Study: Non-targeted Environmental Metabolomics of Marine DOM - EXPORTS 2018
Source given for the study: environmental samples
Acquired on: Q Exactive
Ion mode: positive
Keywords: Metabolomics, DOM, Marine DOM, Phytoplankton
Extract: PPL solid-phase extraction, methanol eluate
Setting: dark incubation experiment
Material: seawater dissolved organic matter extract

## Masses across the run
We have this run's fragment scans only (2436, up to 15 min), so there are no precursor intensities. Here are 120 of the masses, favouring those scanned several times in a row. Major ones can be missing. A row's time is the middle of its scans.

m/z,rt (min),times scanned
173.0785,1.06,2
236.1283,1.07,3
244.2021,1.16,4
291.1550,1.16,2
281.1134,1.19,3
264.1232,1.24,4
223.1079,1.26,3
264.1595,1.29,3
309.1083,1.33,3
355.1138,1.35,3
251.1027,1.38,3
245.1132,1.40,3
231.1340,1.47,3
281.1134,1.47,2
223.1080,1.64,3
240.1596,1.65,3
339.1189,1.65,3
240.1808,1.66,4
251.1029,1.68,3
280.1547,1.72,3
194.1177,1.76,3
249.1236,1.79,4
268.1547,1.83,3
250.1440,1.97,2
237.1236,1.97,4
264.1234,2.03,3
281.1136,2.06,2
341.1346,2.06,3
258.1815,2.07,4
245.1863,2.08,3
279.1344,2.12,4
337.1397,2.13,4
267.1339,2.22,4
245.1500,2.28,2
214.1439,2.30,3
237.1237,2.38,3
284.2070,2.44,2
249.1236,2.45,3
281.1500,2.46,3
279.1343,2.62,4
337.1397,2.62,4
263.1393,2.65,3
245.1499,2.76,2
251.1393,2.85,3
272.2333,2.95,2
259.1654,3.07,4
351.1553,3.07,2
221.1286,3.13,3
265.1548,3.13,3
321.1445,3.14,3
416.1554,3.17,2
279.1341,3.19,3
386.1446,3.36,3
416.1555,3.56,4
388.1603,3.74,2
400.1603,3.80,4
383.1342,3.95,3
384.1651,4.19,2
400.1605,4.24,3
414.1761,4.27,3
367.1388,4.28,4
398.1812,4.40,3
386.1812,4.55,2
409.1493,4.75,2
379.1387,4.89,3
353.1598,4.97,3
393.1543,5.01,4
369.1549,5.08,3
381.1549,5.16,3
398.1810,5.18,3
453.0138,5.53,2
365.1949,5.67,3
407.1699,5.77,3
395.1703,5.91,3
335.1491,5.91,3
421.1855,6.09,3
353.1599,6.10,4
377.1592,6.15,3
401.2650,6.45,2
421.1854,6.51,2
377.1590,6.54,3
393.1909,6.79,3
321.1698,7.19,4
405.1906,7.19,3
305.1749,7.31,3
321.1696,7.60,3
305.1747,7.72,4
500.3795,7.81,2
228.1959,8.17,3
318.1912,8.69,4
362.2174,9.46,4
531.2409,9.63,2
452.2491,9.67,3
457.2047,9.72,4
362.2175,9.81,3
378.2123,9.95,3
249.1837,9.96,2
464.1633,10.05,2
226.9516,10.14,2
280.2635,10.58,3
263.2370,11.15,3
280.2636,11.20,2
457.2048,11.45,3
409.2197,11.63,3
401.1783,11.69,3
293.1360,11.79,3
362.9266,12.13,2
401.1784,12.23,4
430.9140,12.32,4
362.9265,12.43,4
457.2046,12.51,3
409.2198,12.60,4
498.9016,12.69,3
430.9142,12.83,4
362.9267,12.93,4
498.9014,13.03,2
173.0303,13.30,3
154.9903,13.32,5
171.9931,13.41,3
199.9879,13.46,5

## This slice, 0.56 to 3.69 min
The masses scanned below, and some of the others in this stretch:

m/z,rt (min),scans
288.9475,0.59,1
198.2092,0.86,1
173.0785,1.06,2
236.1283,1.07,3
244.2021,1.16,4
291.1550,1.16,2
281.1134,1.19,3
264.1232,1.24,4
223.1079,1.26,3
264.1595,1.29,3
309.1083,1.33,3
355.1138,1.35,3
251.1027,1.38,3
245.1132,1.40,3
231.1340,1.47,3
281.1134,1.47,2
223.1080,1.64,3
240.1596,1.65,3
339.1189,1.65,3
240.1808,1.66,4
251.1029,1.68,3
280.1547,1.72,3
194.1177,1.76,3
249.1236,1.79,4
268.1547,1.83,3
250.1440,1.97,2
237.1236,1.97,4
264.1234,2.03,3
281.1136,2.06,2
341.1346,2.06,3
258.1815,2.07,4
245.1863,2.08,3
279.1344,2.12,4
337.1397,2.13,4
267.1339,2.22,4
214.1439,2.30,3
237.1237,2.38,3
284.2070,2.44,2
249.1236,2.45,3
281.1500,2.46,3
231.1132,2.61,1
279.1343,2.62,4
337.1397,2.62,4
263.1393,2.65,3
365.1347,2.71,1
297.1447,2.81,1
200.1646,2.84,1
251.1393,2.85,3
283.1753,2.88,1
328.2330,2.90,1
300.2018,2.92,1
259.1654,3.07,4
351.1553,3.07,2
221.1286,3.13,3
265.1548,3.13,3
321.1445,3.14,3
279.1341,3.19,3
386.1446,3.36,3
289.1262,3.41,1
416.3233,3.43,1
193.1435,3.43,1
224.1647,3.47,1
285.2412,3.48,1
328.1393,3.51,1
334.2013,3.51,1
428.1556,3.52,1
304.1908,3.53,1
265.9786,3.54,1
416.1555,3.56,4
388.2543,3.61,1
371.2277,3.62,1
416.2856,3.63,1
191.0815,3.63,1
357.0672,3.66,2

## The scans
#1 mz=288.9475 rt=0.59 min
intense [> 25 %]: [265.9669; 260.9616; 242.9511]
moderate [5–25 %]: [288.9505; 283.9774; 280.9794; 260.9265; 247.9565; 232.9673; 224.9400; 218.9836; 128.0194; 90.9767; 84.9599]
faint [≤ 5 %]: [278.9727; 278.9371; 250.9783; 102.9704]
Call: Reads as inorganic or metal-containing ion.

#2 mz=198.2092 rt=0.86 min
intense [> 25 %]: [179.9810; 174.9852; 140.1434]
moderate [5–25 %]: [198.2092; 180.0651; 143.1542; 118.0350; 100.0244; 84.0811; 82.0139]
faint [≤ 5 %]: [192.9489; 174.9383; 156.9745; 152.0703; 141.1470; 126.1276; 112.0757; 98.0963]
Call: Small ions: 143.1542 C8H19N2+, 140.1434 C9H18N+. No confident formula. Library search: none.

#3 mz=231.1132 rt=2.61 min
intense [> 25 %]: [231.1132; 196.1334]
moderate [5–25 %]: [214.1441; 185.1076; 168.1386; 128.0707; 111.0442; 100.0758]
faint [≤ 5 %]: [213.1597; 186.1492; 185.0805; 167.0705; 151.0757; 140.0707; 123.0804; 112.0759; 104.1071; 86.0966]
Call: Ion formula C13H15N2O2+; adduct and structure open. A better scan would help confirm this.

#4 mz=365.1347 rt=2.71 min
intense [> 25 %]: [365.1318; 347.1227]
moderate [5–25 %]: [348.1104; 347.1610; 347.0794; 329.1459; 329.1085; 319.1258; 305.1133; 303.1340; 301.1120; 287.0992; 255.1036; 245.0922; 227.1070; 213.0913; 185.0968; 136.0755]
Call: Neutral losses: C2H4O2 to 305.1133. Small ions: 136.0755 C8H10NO+. No confident formula. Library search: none.

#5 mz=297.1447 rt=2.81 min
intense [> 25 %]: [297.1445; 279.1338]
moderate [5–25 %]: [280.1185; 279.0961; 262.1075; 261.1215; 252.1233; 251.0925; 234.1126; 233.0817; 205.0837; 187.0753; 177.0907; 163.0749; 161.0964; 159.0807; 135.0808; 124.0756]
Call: Ion formula C14H21N2O5+; adduct and structure open.
Peak formulas, by exact mass:
- 124.0756 C7H10NO+ loss of C7H11NO4
- 135.0808 C9H11O+ loss of C5H10N2O4
- 159.0807 C11H11O+ loss of C3H10N2O4
- 161.0964 C11H13O+ loss of C3H8N2O4
- 163.0749 C10H11O2+ loss of C4H10N2O3
- 177.0907 C11H13O2+ loss of C3H8N2O3
- 187.0753 C12H11O2+
- 233.0817 C13H13O4+
- 234.1126 C13H16NO3+ loss of CH5NO2
- 251.0925 C13H15O5+ loss of CH6N2
- 252.1233 C13H18NO4+ loss of CH3NO
- 262.1075 C14H16NO4+ loss of H2O + NH3
- 279.1338 C14H19N2O4+ loss of H2O
- 280.1185 C14H18NO5+ loss of NH3
- 297.1445 C14H21N2O5+ (precursor)

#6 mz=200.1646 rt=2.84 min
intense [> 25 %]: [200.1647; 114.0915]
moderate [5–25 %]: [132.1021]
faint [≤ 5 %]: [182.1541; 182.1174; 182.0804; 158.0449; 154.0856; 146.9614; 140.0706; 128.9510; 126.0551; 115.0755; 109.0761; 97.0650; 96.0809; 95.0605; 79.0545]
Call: Ion C11H22NO2+, likely [M+H]+ of C11H21NO2; structure open.
Peak formulas, by exact mass:
- 79.0545 C6H7+
- 96.0809 C6H10N+ loss of C5H12O2
- 97.0650 C6H9O+ loss of C5H13NO
- 114.0915 C6H12NO+ loss of C5H10O
- 115.0755 C6H11O2+ loss of C5H11N
- 132.1021 C6H14NO2+ loss of C5H8
- 182.1541 C11H20NO+ loss of H2O
- 200.1647 C11H22NO2+ (precursor)

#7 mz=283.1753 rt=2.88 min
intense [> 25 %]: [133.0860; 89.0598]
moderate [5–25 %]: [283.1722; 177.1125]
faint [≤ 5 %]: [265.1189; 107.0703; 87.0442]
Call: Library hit: Hexaethylene glycol; C12H26O7; [M+H]+; C(COCCOCCOCCO)OCCOCCO. (Organic oxygen compounds / Organooxygen compounds).
Peak formulas, by exact mass:
- 87.0442 C4H7O2+
- 89.0598 C4H9O2+ (piece *CCOCCO)
- 133.0860 C6H13O3+ (piece *CCOCCOCCO)
- 177.1125 C8H17O4+ (piece *CCOCCOCCOCCO)
- 283.1722 C12H27O7+ (precursor)

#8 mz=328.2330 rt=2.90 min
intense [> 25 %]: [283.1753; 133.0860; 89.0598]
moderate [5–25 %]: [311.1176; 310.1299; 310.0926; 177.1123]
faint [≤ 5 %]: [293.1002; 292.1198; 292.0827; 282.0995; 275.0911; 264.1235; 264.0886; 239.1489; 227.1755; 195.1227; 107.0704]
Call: Ion C14H34NO7+, likely [M+NH4]+ of C14H30O7; structure open. Class: Organooxygen compounds.
Peak formulas, by exact mass:
- 89.0598 C4H9O2+
- 133.0860 C6H13O3+
- 177.1123 C8H17O4+
- 195.1227 C8H19O5+ loss of C6H15NO2
- 239.1489 C10H23O6+ loss of C4H11NO
- 283.1753 C12H27O7+ loss of C2H7N

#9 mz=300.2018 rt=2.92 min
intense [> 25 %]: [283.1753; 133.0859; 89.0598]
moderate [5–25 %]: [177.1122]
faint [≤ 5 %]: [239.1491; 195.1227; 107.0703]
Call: Appears at about the same time as scan 7, and together they fit one molecule, C12H26O7, as [M+H]+ there and [M+NH4]+ here. [M+NH4]+ of C12H26O7: Hexaethylene glycol, OCCOCCOCCOCCOCCOCCO. Class: Organooxygen compounds.
Peak formulas, by exact mass:
- 89.0598 C4H9O2+ (piece *CCOCCO)
- 133.0859 C6H13O3+ (piece *CCOCCOCCO)
- 283.1753 C12H27O7+ loss of NH3
Possible structures for C12H26O7 [M+NH4]+ (probability):
- Hexaethylene glycol, OCCOCCOCCOCCOCCOCCO: 95%
- none of these: 5%

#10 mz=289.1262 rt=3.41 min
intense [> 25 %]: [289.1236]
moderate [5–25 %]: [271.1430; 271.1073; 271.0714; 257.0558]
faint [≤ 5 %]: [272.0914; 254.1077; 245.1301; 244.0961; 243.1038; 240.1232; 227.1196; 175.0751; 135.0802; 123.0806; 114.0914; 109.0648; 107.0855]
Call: Small ions: 135.0802 C9H11O+, 114.0914 C6H12NO+, 109.0648 C7H9O+, 107.0855 C8H11+. No confident formula. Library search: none.

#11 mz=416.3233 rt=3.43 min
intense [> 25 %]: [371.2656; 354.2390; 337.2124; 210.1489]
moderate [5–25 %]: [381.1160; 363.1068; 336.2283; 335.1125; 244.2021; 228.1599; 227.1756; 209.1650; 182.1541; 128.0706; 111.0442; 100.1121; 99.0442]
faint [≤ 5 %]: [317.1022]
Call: Neutral losses: C2H7N to 371.2656. Small ions: 128.0706 C6H10NO2+, 111.0442 C6H7O2+, 100.1121 C6H14N+, 99.0442 C5H7O2+. No confident formula. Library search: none.

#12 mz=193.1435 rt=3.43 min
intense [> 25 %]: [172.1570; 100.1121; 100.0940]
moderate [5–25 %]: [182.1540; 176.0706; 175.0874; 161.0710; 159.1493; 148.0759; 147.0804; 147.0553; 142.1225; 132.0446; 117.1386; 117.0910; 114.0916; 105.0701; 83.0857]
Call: Ion formula C9H21O4+; adduct and structure open. A better scan would help confirm this. Much of the strong signal is not assigned to this ion.

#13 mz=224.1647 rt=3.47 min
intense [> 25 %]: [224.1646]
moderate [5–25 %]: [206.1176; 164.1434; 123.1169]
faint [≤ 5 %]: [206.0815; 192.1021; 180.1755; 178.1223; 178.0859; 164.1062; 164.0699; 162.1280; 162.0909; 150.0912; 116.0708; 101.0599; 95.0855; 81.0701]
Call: Ion formula probably C13H22NO2+.
Peak formulas, by exact mass:
- 81.0701 C6H9+ loss of C7H13NO2
- 95.0855 C7H11+ loss of C6H11NO2
- 101.0599 C5H9O2+ loss of C8H13N
- 116.0708 C5H10NO2+ loss of C8H12
- 123.1169 C9H15+ loss of C4H7NO2
- 150.0912 C9H12NO+ loss of C4H10O
- 162.0909 C10H12NO+
- 162.1280 C11H16N+ loss of C2H6O2
- 164.1062 C10H14NO+ loss of C3H8O
- 164.1434 C11H18N+ loss of C2H4O2
- 178.1223 C11H16NO+ loss of C2H6O
- 180.1755 C12H22N+ loss of CO2
- 224.1646 C13H22NO2+ (precursor)

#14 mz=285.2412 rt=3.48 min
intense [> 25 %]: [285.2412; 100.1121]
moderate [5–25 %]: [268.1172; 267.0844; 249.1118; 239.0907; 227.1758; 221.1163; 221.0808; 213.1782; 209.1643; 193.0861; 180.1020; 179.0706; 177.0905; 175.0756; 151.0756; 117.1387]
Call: No confident formula. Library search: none.

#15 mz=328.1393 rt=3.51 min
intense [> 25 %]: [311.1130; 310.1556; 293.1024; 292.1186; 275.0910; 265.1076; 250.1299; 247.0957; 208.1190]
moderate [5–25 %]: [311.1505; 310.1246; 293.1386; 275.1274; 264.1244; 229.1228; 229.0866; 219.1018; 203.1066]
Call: Ion formula C15H22NO7+; adduct and structure open.
Peak formulas, by exact mass:
- 203.1066 C13H15O2+ loss of C2H7NO5
- 208.1190 C8H18NO5+ loss of C7H4O2
- 219.1018 C13H15O3+ loss of C2H7NO4
- 229.0866 C14H13O3+
- 247.0957 C14H15O4+
- 265.1076 C14H17O5+ loss of CH5NO2
- 275.0910 C15H15O5+ loss of 2 H2O + NH3
- 292.1186 C15H18NO5+ loss of 2 H2O
- 293.1024 C15H17O6+ loss of H2O + NH3
- 311.1130 C15H19O7+ loss of NH3

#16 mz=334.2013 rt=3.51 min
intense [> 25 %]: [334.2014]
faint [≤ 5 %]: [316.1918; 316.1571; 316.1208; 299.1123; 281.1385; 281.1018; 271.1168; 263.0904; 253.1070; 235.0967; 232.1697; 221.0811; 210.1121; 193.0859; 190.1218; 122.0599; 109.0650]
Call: Ion formula probably C19H28NO4+. A better scan would help confirm this.
Peak formulas, by exact mass:
- 109.0650 C7H9O+
- 122.0599 C7H8NO+
- 190.1218 C12H16NO+ loss of C7H12O3
- 193.0859 C11H13O3+ loss of C8H15NO
- 210.1121 C11H16NO3+ loss of C8H12O
- 221.0811 C12H13O4+ loss of C7H15N
- 232.1697 C15H22NO+ loss of C4H6O3
- 235.0967 C13H15O4+ loss of C6H13N
- 316.1918 C19H26NO3+ loss of H2O
- 334.2014 C19H28NO4+ (precursor)

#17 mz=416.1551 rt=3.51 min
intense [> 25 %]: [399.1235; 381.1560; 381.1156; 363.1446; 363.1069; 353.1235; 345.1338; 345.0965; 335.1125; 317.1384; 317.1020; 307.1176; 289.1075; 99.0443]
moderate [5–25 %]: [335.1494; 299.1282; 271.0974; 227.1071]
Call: Ion C18H26NO10+, likely [M+NH4]+ of C18H22O10; structure open.
Peak formulas, by exact mass:
- 99.0443 C5H7O2+
- 227.1071 C15H15O2+
- 271.0974 C16H15O4+
- 289.1075 C16H17O5+
- 307.1176 C16H19O6+ loss of C2H7NO4
- 317.1020 C17H17O6+
- 335.1125 C17H19O7+
- 345.0965 C18H17O7+
- 353.1235 C17H21O8+ loss of CH5NO2
- 363.1069 C18H19O8+ loss of 2 H2O + NH3

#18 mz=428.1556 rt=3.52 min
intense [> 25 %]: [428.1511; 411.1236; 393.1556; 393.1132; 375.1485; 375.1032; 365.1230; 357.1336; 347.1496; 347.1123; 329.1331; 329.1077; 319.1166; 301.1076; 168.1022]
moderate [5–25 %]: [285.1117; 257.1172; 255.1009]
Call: Ion formula C19H26NO10+; adduct and structure open.
Peak formulas, by exact mass:
- 168.1022 C9H14NO2+
- 255.1009 C16H15O3+
- 257.1172 C16H17O3+ loss of C3H9NO7
- 285.1117 C17H17O4+
- 301.1076 C17H17O5+
- 347.1123 C18H19O7+
- 365.1230 C18H21O8+ loss of CH5NO2
- 428.1511 C19H26NO10+ (precursor)

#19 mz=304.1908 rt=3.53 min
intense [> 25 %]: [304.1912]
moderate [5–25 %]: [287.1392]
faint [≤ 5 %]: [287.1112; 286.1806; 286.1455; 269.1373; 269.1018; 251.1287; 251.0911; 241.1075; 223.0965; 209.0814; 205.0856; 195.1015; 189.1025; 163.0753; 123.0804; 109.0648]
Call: Ion formula probably C18H26NO3+.

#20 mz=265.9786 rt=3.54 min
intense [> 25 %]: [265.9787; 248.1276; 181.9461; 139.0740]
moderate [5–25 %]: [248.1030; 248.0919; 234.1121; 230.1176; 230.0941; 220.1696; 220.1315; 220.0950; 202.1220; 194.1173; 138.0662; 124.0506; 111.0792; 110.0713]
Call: No confident formula. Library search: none.

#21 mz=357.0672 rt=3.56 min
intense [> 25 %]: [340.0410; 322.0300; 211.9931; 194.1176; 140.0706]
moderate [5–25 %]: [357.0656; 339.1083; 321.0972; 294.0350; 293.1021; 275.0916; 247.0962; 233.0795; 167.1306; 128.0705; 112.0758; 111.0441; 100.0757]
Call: Neutral losses: NH3 to 340.0410, H2O + NH3 to 322.0300. Tentative formulas, best first: C14H18N2O5PS+ 0.55; C15H18ClN2O4S+ 0.37. If right, neutral C14H17N2O5PS, [M+H]+. Under C14H18N2O5PS+: fragment formulas: 340.0410 C14H15NO5PS+, 322.0300 C14H13NO4PS+, 294.0350 C13H13NO3PS+, 194.1176 C11H16NO2+, 140.0706 C7H10NO2+, 128.0705 C6H10NO2+, 112.0758 C6H10NO+, 111.0441 C6H7O2+, 100.0757 C5H10NO+. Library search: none.

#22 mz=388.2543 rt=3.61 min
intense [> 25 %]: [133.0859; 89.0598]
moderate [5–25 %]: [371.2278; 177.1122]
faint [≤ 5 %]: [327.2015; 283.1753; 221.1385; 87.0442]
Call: [M+NH4]+ of C16H34O9: Octaethylene glycol, OCCOCCOCCOCCOCCOCCOCCOCCO.
Peak formulas, by exact mass:
- 89.0598 C4H9O2+ (piece *CCOCCO)
- 133.0859 C6H13O3+ (piece *CCOCCOCCO)
- 177.1122 C8H17O4+ (piece *CCOCCOCCOCCO)
- 371.2278 C16H35O9+ loss of NH3
Possible structures for C16H34O9 [M+NH4]+ (probability):
- Octaethylene glycol, OCCOCCOCCOCCOCCOCCOCCOCCO: 91%
- none of these: 9%

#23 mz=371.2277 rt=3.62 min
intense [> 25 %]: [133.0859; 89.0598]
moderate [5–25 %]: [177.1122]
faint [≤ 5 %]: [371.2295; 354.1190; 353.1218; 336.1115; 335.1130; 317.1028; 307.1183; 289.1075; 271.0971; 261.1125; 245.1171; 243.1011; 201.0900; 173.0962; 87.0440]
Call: Elutes with scan 22, and the two masses fit one molecule, C16H34O9, as [M+NH4]+ there and [M+H]+ here. [M+H]+ of C16H34O9; best candidate, uncertain: Octaethylene glycol, OCCOCCOCCOCCOCCOCCOCCOCCO.
Peak formulas, by exact mass:
- 89.0598 C4H9O2+
- 133.0859 C6H13O3+
- 177.1122 C8H17O4+ loss of C8H18O5
- 371.2295 C16H35O9+ (precursor)
Possible structures for C16H34O9 [M+H]+ (probability):
- Octaethylene glycol, OCCOCCOCCOCCOCCOCCOCCOCCO: 64%
- none of these: 36%

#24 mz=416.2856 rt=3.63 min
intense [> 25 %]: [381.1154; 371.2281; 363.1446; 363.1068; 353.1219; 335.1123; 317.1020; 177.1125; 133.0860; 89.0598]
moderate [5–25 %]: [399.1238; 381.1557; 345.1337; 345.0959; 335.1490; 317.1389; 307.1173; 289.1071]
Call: Ion formula probably C18H42NO9+. A better scan would help confirm this. Much of the strong signal is not assigned to this ion.

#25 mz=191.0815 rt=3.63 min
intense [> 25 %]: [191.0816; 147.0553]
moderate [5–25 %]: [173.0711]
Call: Ion formula probably C10H11N2O2+.
Peak formulas, by exact mass:
- 147.0553 C8H7N2O+ loss of C2H4O
- 173.0711 C10H9N2O+ loss of H2O
- 191.0816 C10H11N2O2+ (precursor)

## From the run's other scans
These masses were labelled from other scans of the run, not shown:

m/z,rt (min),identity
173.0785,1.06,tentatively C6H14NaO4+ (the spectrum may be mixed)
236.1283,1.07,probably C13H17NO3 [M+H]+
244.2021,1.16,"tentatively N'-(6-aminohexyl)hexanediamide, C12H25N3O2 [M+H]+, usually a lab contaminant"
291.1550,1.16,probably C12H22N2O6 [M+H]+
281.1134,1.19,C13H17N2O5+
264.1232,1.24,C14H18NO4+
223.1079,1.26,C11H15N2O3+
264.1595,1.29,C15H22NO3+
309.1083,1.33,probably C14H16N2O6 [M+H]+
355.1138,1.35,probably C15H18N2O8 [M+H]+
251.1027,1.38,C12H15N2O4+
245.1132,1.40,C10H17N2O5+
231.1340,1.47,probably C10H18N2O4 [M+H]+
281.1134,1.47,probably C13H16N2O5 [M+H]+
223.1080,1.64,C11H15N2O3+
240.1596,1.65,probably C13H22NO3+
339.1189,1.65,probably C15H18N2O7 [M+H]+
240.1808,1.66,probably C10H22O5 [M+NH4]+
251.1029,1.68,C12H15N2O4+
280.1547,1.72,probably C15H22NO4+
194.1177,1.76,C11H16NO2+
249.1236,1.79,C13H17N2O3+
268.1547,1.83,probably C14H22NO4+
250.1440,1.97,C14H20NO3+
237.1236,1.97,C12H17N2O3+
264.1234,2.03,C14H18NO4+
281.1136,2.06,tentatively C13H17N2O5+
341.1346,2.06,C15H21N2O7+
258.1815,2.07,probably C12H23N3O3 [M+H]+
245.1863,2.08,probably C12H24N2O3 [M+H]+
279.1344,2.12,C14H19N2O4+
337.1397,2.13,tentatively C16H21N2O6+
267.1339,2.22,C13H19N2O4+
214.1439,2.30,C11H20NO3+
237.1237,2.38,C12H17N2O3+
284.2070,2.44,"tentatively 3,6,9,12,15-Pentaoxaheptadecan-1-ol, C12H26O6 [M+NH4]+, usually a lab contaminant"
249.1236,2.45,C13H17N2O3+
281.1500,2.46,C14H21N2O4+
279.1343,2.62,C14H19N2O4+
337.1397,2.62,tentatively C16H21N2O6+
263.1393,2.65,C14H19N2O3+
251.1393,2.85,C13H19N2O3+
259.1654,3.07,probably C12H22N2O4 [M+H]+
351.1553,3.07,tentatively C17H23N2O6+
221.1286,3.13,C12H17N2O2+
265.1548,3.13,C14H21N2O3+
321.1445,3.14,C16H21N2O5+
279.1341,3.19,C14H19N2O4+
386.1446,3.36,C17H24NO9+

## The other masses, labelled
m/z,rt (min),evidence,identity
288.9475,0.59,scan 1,probably an inorganic or metal-containing ion
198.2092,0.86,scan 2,unlabelled
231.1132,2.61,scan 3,probably C13H15N2O2+
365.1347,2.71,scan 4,unlabelled
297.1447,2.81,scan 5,C14H21N2O5+
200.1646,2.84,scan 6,probably C11H21NO2 [M+H]+
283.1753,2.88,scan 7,"putatively Hexaethylene glycol, C12H26O7 [M+H]+, usually a lab contaminant"
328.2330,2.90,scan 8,probably C14H30O7 [M+NH4]+
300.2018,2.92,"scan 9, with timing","probably [M+NH4]+ of the molecule that gives 283.1753 (putatively Hexaethylene glycol), usually a lab contaminant"
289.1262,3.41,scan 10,unlabelled
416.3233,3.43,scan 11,unlabelled
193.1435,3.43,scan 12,probably C9H21O4+ (the spectrum may be mixed)
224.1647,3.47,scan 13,tentatively C13H22NO2+
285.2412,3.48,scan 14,unlabelled
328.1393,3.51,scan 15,C15H22NO7+
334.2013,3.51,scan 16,tentatively C19H28NO4+
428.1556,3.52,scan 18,C19H26NO10+
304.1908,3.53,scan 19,tentatively C18H26NO3+
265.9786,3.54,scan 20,unlabelled
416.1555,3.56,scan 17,probably C18H22O10 [M+NH4]+
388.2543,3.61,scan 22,"Octaethylene glycol, C16H34O9 [M+NH4]+, usually a lab contaminant"
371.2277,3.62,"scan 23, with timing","probably [M+H]+ of the molecule that gives 388.2543 (Octaethylene glycol), usually a lab contaminant"
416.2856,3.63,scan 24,tentatively C18H42NO9+ (the spectrum may be mixed)
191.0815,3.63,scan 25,tentatively C10H11N2O2+
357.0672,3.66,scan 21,unlabelled

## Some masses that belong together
- At 2.88 min, 2 masses probably come from one molecule, putatively Hexaethylene glycol (C12H26O7), usually a lab contaminant: 283.1753 [M+H]+ and 300.2018 [M+NH4]+.
- At 3.61 min, 2 masses probably come from one molecule, Octaethylene glycol (C16H34O9), usually a lab contaminant: 388.2543 [M+NH4]+ and 371.2277 [M+H]+.